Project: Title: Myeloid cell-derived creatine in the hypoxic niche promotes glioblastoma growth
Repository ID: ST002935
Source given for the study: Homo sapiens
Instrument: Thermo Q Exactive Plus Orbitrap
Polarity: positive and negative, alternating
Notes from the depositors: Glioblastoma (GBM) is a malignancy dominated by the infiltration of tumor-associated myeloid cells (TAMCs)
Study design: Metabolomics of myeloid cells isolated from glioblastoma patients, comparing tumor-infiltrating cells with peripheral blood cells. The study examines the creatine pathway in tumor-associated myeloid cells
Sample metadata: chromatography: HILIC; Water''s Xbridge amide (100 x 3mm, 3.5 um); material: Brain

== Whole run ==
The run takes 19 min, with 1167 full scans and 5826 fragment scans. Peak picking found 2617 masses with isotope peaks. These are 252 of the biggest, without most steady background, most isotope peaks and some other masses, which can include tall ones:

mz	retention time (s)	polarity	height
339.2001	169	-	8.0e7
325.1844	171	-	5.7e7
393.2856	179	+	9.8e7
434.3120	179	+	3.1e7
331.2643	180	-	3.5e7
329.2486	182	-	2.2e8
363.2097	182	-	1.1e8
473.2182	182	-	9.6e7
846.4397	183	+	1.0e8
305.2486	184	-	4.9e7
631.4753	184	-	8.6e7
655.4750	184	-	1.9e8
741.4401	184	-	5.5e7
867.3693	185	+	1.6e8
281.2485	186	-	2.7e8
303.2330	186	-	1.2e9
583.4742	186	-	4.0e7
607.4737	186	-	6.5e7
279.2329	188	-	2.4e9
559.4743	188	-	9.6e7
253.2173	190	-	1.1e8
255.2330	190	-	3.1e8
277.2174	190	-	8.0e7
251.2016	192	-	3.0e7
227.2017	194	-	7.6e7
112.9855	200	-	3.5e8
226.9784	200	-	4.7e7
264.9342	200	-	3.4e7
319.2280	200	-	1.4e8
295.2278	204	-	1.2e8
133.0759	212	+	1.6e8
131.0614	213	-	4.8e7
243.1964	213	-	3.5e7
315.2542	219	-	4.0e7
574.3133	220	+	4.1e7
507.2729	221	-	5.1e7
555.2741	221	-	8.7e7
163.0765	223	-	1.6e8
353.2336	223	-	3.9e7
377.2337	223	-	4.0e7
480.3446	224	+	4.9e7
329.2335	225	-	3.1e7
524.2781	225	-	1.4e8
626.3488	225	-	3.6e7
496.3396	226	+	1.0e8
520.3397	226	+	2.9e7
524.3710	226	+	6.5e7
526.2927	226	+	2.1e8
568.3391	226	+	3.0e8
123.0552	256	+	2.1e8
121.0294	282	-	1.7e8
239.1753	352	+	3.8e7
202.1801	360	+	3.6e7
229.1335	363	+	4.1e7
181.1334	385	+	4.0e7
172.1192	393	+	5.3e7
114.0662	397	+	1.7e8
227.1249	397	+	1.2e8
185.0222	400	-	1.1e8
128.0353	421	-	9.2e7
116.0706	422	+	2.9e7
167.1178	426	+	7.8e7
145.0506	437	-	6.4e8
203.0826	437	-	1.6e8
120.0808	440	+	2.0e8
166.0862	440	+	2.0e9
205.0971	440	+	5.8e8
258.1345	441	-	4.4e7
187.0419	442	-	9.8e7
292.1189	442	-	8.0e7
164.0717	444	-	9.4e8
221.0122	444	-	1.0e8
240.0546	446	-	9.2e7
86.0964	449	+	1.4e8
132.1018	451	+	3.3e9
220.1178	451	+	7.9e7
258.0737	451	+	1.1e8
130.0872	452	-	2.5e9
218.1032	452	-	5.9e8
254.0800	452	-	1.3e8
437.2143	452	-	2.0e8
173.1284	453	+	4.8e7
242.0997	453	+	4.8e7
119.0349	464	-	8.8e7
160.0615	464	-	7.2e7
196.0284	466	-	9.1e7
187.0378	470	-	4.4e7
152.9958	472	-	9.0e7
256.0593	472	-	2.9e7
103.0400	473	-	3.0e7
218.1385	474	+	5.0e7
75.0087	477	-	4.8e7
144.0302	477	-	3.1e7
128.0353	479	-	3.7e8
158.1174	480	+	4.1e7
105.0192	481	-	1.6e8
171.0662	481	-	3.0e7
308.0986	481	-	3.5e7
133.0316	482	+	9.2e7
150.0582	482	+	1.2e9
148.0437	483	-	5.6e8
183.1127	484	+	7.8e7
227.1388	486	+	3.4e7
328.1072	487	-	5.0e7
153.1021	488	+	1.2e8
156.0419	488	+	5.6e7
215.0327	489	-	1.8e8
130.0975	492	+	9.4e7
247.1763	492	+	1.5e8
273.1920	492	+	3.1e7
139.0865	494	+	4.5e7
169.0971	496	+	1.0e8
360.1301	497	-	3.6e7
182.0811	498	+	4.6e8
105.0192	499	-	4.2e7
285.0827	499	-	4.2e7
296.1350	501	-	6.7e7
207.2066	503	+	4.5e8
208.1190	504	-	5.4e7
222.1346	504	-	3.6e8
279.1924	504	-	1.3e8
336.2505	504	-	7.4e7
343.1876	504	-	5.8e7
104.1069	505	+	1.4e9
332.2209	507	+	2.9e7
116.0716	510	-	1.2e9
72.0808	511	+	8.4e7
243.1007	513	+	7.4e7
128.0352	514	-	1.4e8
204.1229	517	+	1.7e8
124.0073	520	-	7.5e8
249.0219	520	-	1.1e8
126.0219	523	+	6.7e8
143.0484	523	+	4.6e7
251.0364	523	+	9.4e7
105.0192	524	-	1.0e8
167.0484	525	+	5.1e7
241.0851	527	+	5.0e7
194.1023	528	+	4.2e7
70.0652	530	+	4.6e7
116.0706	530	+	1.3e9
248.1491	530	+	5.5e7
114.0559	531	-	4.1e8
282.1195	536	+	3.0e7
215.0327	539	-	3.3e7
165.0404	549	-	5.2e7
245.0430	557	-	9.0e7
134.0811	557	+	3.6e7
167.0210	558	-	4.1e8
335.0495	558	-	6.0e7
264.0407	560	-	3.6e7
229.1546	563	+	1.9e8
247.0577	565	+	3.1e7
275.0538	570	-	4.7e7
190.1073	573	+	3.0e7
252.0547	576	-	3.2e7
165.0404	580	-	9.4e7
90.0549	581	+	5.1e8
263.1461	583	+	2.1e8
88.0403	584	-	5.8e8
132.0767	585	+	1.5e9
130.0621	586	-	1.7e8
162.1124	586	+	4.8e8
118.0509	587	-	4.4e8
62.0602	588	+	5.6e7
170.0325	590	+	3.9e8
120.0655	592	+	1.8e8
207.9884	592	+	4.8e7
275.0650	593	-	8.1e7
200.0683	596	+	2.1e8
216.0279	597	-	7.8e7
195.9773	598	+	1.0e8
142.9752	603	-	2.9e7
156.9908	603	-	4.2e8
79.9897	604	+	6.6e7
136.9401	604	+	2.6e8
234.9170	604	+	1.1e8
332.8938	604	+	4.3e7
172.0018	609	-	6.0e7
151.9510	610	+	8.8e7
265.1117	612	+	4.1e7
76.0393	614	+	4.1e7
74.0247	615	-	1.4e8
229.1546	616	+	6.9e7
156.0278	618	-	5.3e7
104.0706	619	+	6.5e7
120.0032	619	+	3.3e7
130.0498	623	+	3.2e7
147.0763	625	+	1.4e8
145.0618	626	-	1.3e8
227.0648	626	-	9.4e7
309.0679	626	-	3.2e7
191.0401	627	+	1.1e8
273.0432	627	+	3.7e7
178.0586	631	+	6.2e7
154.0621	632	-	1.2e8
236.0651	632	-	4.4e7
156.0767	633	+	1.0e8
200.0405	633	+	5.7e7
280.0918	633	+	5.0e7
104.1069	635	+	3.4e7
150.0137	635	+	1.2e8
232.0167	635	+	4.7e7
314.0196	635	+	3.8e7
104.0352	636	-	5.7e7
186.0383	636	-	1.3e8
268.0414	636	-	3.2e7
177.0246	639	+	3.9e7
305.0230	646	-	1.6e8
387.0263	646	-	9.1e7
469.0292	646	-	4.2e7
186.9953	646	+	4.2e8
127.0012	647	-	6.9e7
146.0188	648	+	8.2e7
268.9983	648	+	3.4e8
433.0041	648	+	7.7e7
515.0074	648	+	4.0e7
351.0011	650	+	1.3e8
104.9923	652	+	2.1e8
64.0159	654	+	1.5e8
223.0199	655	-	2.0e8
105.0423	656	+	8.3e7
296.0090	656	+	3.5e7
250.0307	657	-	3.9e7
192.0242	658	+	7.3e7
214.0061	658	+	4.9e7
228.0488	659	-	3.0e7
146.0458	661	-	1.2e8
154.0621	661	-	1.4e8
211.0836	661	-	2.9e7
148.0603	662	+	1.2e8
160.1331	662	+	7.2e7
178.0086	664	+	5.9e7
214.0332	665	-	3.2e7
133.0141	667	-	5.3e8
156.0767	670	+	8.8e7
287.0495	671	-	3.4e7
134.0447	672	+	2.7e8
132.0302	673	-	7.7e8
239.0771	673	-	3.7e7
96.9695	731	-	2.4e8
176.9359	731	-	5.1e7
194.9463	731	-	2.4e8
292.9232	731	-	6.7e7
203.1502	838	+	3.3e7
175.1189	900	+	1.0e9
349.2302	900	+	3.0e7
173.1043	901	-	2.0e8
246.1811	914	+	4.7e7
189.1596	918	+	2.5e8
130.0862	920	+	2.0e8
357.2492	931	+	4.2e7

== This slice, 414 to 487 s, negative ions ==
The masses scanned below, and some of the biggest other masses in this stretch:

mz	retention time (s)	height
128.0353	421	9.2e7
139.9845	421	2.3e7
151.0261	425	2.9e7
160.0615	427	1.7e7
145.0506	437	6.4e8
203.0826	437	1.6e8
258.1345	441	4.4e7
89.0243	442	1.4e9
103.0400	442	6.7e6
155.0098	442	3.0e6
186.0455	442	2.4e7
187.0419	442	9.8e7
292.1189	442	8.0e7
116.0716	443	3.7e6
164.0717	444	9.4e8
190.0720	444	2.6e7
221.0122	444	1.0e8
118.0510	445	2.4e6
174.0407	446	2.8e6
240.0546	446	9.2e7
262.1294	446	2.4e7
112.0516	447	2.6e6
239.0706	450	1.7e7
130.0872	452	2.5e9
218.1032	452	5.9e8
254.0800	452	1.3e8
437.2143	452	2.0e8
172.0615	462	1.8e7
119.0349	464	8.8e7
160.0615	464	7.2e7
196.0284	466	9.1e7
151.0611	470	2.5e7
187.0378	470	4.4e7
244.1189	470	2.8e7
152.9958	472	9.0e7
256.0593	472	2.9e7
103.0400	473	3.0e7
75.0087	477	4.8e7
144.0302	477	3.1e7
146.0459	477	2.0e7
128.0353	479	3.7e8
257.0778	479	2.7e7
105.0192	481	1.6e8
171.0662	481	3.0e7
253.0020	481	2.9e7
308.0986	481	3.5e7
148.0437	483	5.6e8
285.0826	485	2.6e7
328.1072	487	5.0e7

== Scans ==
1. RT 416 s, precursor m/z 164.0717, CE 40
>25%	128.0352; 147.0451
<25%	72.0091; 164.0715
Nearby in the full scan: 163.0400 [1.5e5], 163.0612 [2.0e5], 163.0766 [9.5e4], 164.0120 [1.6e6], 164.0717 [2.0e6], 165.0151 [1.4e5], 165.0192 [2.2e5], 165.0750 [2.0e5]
Best structure, with high confidence: Phenylalanine, NC(Cc1ccccc1)C(=O)O (C9H11NO2, [M-H]-). Some main peaks are unassigned, so the spectrum may be mixed.

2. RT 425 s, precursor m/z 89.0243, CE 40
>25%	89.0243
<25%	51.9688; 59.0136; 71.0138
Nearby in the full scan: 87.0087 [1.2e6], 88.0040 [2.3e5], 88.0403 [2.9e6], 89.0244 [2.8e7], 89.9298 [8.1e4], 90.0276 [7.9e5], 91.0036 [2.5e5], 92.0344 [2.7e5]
C3H5O3-; most likely C3H6O3 as [M-H]-. No structure assigned.
Possible structures for C3H6O3 [M-H]- (probability): cyclopropane-1,1,2-triol, OC1CC1(O)O 0.28; 3-(hydroxymethyl)oxiran-2-ol, OCC1OC1O 0.12; Dihydroxyacetone, O=C(CO)CO 0.10; something else 0.50
Annotated peaks: 59.0136 C2H3O2- loss of CH2O; 71.0138 C3H3O2- loss of H2O; 89.0243 C3H5O3- (precursor)

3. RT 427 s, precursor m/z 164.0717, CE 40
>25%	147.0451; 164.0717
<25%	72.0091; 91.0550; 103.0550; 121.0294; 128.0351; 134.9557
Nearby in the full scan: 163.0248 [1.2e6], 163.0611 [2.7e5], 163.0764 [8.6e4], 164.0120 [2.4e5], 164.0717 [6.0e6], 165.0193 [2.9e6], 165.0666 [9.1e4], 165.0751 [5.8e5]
[M-H]- of C9H11NO2; best candidate, uncertain: Phenylalanine, NC(Cc1ccccc1)C(=O)O. Class: Carboxylic acids and derivatives.
Possible structures for C9H11NO2 [M-H]- (probability): Phenylalanine, NC(Cc1ccccc1)C(=O)O 0.66; something else 0.34
Annotated peaks: 72.0091 C2H2NO2- loss of C7H8; 91.0550 C7H7- loss of C2H3NO2; 121.0294 C7H5O2- loss of C2H5N; 147.0451 C9H7O2- loss of NH3; 164.0717 C9H10NO2- (precursor)

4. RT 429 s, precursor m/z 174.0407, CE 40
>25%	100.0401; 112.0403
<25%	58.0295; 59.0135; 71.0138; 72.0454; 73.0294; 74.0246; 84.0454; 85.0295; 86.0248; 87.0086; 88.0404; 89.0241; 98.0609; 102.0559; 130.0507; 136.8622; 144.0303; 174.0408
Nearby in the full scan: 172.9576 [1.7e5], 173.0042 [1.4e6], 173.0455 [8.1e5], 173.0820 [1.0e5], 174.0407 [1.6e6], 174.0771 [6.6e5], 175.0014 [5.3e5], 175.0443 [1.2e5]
Ion formula C6H8NO5-; adduct and structure open.
Annotated peaks: 59.0135 C2H3O2-; 72.0454 C3H6NO-; 73.0294 C3H5O2-; 74.0246 C2H4NO2-; 85.0295 C4H5O2- loss of C2H3NO3; 86.0248 C3H4NO2- loss of C3H4O3; 87.0086 C3H3O3- loss of C3H5NO2; 88.0404 C3H6NO2- loss of C3H2O3; 100.0401 C4H6NO2- loss of C2H2O3; 102.0559 C4H8NO2- loss of C2O3; 112.0403 C5H6NO2- loss of CH2O3; 130.0507 C5H8NO3- loss of CO2; 174.0408 C6H8NO5- (precursor)

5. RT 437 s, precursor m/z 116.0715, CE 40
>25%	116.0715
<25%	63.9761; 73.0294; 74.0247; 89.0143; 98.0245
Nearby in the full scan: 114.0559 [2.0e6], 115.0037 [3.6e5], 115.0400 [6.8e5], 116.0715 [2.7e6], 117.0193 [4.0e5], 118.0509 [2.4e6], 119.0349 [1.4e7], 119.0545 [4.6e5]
Ion formula C5H10NO2-; adduct and structure open.
Annotated peaks: 73.0294 C3H5O2- loss of C2H5N; 74.0247 C2H4NO2- loss of C3H6; 116.0715 C5H10NO2- (precursor)

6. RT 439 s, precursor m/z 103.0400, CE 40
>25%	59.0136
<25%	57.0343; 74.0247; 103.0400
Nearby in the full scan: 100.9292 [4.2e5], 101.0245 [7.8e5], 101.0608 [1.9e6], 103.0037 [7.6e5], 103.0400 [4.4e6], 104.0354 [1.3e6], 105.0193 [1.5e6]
Ion formula C4H7O3-; adduct and structure open.
Annotated peaks: 59.0136 C2H3O2- loss of C2H4O; 103.0400 C4H7O3- (precursor)

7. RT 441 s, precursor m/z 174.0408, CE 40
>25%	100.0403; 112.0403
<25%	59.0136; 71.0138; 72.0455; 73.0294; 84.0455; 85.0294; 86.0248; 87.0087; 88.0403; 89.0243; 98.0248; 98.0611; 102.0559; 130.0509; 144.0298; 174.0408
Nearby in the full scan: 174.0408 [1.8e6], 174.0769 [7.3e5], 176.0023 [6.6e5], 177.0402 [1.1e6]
Ion formula C6H8NO5-; adduct and structure open.
Annotated peaks: 72.0455 C3H6NO-; 85.0294 C4H5O2- loss of C2H3NO3; 86.0248 C3H4NO2- loss of C3H4O3; 87.0087 C3H3O3- loss of C3H5NO2; 88.0403 C3H6NO2- loss of C3H2O3; 100.0403 C4H6NO2- loss of C2H2O3; 102.0559 C4H8NO2- loss of C2O3; 112.0403 C5H6NO2- loss of CH2O3; 130.0509 C5H8NO3- loss of CO2; 174.0408 C6H8NO5- (precursor)

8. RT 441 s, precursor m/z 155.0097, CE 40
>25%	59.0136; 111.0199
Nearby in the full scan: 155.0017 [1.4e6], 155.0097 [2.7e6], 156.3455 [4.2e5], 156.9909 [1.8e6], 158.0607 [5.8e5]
Ion formula C5H3N2O4-; adduct and structure open.
Annotated peaks: 59.0136 C2H3O2- loss of C3N2O2; 111.0199 C4H3N2O2- loss of CO2

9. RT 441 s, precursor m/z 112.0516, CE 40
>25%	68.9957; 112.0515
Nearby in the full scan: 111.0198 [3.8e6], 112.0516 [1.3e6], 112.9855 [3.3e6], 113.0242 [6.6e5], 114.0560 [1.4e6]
Tentative composition C4H6N3O-.

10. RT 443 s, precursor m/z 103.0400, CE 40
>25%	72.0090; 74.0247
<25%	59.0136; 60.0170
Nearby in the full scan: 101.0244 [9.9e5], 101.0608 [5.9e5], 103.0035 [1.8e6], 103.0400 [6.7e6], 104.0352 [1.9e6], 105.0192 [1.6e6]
Ion formula C4H7O3-; adduct and structure open. Some main peaks are unassigned, so the spectrum may be mixed.

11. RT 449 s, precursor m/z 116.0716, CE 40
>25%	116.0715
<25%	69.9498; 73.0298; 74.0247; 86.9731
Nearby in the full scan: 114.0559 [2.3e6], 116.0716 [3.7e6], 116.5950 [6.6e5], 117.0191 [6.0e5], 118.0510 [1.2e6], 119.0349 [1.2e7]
Ion formula C5H10NO2-; adduct and structure open.
Annotated peaks: 73.0298 C3H5O2- loss of C2H5N; 74.0247 C2H4NO2- loss of C3H6; 116.0715 C5H10NO2- (precursor)

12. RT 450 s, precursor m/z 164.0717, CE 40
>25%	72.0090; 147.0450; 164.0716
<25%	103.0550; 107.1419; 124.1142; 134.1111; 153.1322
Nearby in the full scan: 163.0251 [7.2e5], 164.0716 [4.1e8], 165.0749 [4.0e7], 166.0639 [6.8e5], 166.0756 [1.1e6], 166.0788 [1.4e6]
[M-H]- of C9H11NO2; best candidate, uncertain: Phenylalanine, NC(Cc1ccccc1)C(=O)O.
Possible structures for C9H11NO2 [M-H]- (probability): Phenylalanine, NC(Cc1ccccc1)C(=O)O 0.66; something else 0.34
Annotated peaks: 72.0090 C2H2NO2- loss of C7H8; 103.0550 C8H7- loss of CH3NO2; 147.0450 C9H7O2- loss of NH3; 164.0716 C9H10NO2- (precursor)

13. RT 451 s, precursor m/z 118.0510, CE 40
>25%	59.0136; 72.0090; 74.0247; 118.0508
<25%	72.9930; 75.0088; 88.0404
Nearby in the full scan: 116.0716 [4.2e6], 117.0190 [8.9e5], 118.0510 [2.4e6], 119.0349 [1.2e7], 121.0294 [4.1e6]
C4H8NO3-; most likely C4H9NO3 as [M-H]-. No structure assigned.
Possible structures for C4H9NO3 [M-H]- (probability): threonine, CC(O)C(N)C(=O)O 0.33; something else 0.67
Annotated peaks: 59.0136 C2H3O2- loss of C2H5NO; 72.0090 C2H2NO2- loss of C2H6O; 72.9930 C2HO3- loss of C2H7N; 74.0247 C2H4NO2- loss of C2H4O; 118.0508 C4H8NO3- (precursor)

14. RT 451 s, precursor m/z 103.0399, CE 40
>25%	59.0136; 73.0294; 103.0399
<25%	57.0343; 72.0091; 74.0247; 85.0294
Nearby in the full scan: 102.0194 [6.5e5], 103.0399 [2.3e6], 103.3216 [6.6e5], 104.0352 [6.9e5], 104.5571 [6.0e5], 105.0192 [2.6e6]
Ion formula C4H7O3-; adduct and structure open.
Annotated peaks: 57.0343 C3H5O- loss of CH2O2; 59.0136 C2H3O2- loss of C2H4O; 73.0294 C3H5O2- loss of CH2O; 103.0399 C4H7O3- (precursor)

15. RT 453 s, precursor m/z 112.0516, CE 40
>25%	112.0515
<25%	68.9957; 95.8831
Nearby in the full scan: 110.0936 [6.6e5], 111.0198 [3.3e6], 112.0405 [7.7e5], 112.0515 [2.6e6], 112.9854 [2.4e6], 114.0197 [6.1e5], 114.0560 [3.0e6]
Tentative composition C4H6N3O-. This scan alone may not settle the call.

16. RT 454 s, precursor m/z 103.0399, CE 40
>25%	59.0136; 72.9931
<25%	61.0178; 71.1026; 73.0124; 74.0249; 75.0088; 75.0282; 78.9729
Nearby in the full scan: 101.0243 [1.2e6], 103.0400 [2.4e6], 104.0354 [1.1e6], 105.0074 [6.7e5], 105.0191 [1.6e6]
Ion formula C4H7O3-; adduct and structure open.
Annotated peaks: 59.0136 C2H3O2- loss of C2H4O; 72.9931 C2HO3- loss of C2H6; 75.0088 C2H3O3- loss of C2H4

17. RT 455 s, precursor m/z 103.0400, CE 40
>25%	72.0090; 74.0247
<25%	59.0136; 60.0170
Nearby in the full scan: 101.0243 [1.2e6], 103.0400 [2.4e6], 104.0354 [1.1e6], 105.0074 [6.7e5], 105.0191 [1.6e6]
Ion formula C4H7O3-; adduct and structure open. Some main peaks are unassigned, so the spectrum may be mixed.

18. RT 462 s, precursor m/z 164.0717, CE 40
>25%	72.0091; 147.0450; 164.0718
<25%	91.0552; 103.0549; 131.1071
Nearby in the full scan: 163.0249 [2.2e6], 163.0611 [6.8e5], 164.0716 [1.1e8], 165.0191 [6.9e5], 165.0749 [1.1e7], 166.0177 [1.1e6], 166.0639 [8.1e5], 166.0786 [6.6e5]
[M-H]- of C9H11NO2; best candidate, uncertain: Phenylalanine, NC(Cc1ccccc1)C(=O)O. Class: Carboxylic acids and derivatives.
Possible structures for C9H11NO2 [M-H]- (probability): Phenylalanine, NC(Cc1ccccc1)C(=O)O 0.66; something else 0.34
Annotated peaks: 72.0091 C2H2NO2- loss of C7H8; 103.0549 C8H7- loss of CH3NO2; 147.0450 C9H7O2- loss of NH3; 164.0718 C9H10NO2- (precursor)

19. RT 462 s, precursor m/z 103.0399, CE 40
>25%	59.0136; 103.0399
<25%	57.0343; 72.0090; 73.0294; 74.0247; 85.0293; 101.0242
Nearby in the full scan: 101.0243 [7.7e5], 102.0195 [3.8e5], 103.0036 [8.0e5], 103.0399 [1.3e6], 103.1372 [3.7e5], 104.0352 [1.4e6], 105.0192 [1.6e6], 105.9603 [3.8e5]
Ion formula C4H7O3-; adduct and structure open.
Annotated peaks: 57.0343 C3H5O- loss of CH2O2; 59.0136 C2H3O2- loss of C2H4O; 73.0294 C3H5O2- loss of CH2O; 85.0293 C4H5O2- loss of H2O; 103.0399 C4H7O3- (precursor)

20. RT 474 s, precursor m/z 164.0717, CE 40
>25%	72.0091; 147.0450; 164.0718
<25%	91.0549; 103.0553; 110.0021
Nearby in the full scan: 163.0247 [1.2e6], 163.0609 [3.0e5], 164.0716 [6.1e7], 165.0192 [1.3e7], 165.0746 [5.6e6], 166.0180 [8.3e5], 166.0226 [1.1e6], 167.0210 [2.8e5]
[M-H]- of C9H11NO2; best candidate, uncertain: Phenylalanine, NC(Cc1ccccc1)C(=O)O.
Possible structures for C9H11NO2 [M-H]- (probability): Phenylalanine, NC(Cc1ccccc1)C(=O)O 0.66; something else 0.34
Annotated peaks: 72.0091 C2H2NO2- loss of C7H8; 103.0553 C8H7- loss of CH3NO2; 147.0450 C9H7O2- loss of NH3; 164.0718 C9H10NO2- (precursor)

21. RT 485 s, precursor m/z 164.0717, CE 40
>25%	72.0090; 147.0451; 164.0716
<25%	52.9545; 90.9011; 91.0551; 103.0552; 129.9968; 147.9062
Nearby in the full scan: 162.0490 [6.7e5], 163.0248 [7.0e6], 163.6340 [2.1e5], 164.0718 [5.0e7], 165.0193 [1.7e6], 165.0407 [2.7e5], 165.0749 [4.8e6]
[M-H]- of C9H11NO2; best candidate, uncertain: Phenylalanine, NC(Cc1ccccc1)C(=O)O. Class: Carboxylic acids and derivatives.
Possible structures for C9H11NO2 [M-H]- (probability): Phenylalanine, NC(Cc1ccccc1)C(=O)O 0.66; something else 0.34
Annotated peaks: 72.0090 C2H2NO2- loss of C7H8; 91.0551 C7H7- loss of C2H3NO2; 103.0552 C8H7- loss of CH3NO2; 147.0451 C9H7O2- loss of NH3; 164.0716 C9H10NO2- (precursor)

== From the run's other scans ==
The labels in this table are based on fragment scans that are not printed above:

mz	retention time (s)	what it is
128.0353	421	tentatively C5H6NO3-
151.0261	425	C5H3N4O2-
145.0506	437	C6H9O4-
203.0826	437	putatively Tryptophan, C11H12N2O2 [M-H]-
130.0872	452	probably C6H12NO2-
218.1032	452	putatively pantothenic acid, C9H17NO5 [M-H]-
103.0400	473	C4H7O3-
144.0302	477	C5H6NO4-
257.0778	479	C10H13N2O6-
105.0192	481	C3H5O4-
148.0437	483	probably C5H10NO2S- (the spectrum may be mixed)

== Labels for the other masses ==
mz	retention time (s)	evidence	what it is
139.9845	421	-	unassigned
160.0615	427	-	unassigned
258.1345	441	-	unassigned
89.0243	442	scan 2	probably C3H6O3 [M-H]-
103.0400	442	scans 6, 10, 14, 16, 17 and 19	C4H7O3-
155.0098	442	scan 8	C5H3N2O4-
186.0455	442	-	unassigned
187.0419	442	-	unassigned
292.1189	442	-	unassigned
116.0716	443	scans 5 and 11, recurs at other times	C5H10NO2- (perhaps background, or a peak's tail)
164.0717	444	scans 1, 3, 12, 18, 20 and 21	likely Phenylalanine, C9H11NO2 [M-H]- (the spectrum may be mixed)
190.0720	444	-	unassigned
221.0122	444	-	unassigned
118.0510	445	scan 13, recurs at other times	probably C4H9NO3 [M-H]- (perhaps background, or a peak's tail)
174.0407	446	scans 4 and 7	C6H8NO5-
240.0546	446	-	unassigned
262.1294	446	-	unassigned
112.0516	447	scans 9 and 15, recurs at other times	tentatively C4H6N3O- (perhaps background, or a peak's tail)
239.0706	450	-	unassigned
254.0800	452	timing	probably [M+Cl]- of the molecule that gives 218.1032 (putatively pantothenic acid)
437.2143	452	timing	probably [2M-H]- of the molecule that gives 218.1032 (putatively pantothenic acid)
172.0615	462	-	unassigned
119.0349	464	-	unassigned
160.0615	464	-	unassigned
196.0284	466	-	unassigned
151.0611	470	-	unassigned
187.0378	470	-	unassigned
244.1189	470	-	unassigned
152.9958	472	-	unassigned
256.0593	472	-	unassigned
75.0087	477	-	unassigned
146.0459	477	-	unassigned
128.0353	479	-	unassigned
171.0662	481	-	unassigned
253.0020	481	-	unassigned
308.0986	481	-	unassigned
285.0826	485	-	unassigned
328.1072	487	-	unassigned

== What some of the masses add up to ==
- At 452 s, 3 masses probably come from one molecule, putatively pantothenic acid (C9H17NO5): 218.1032 [M-H]-, 254.0800 [M+Cl]- and 437.2143 [2M-H]-.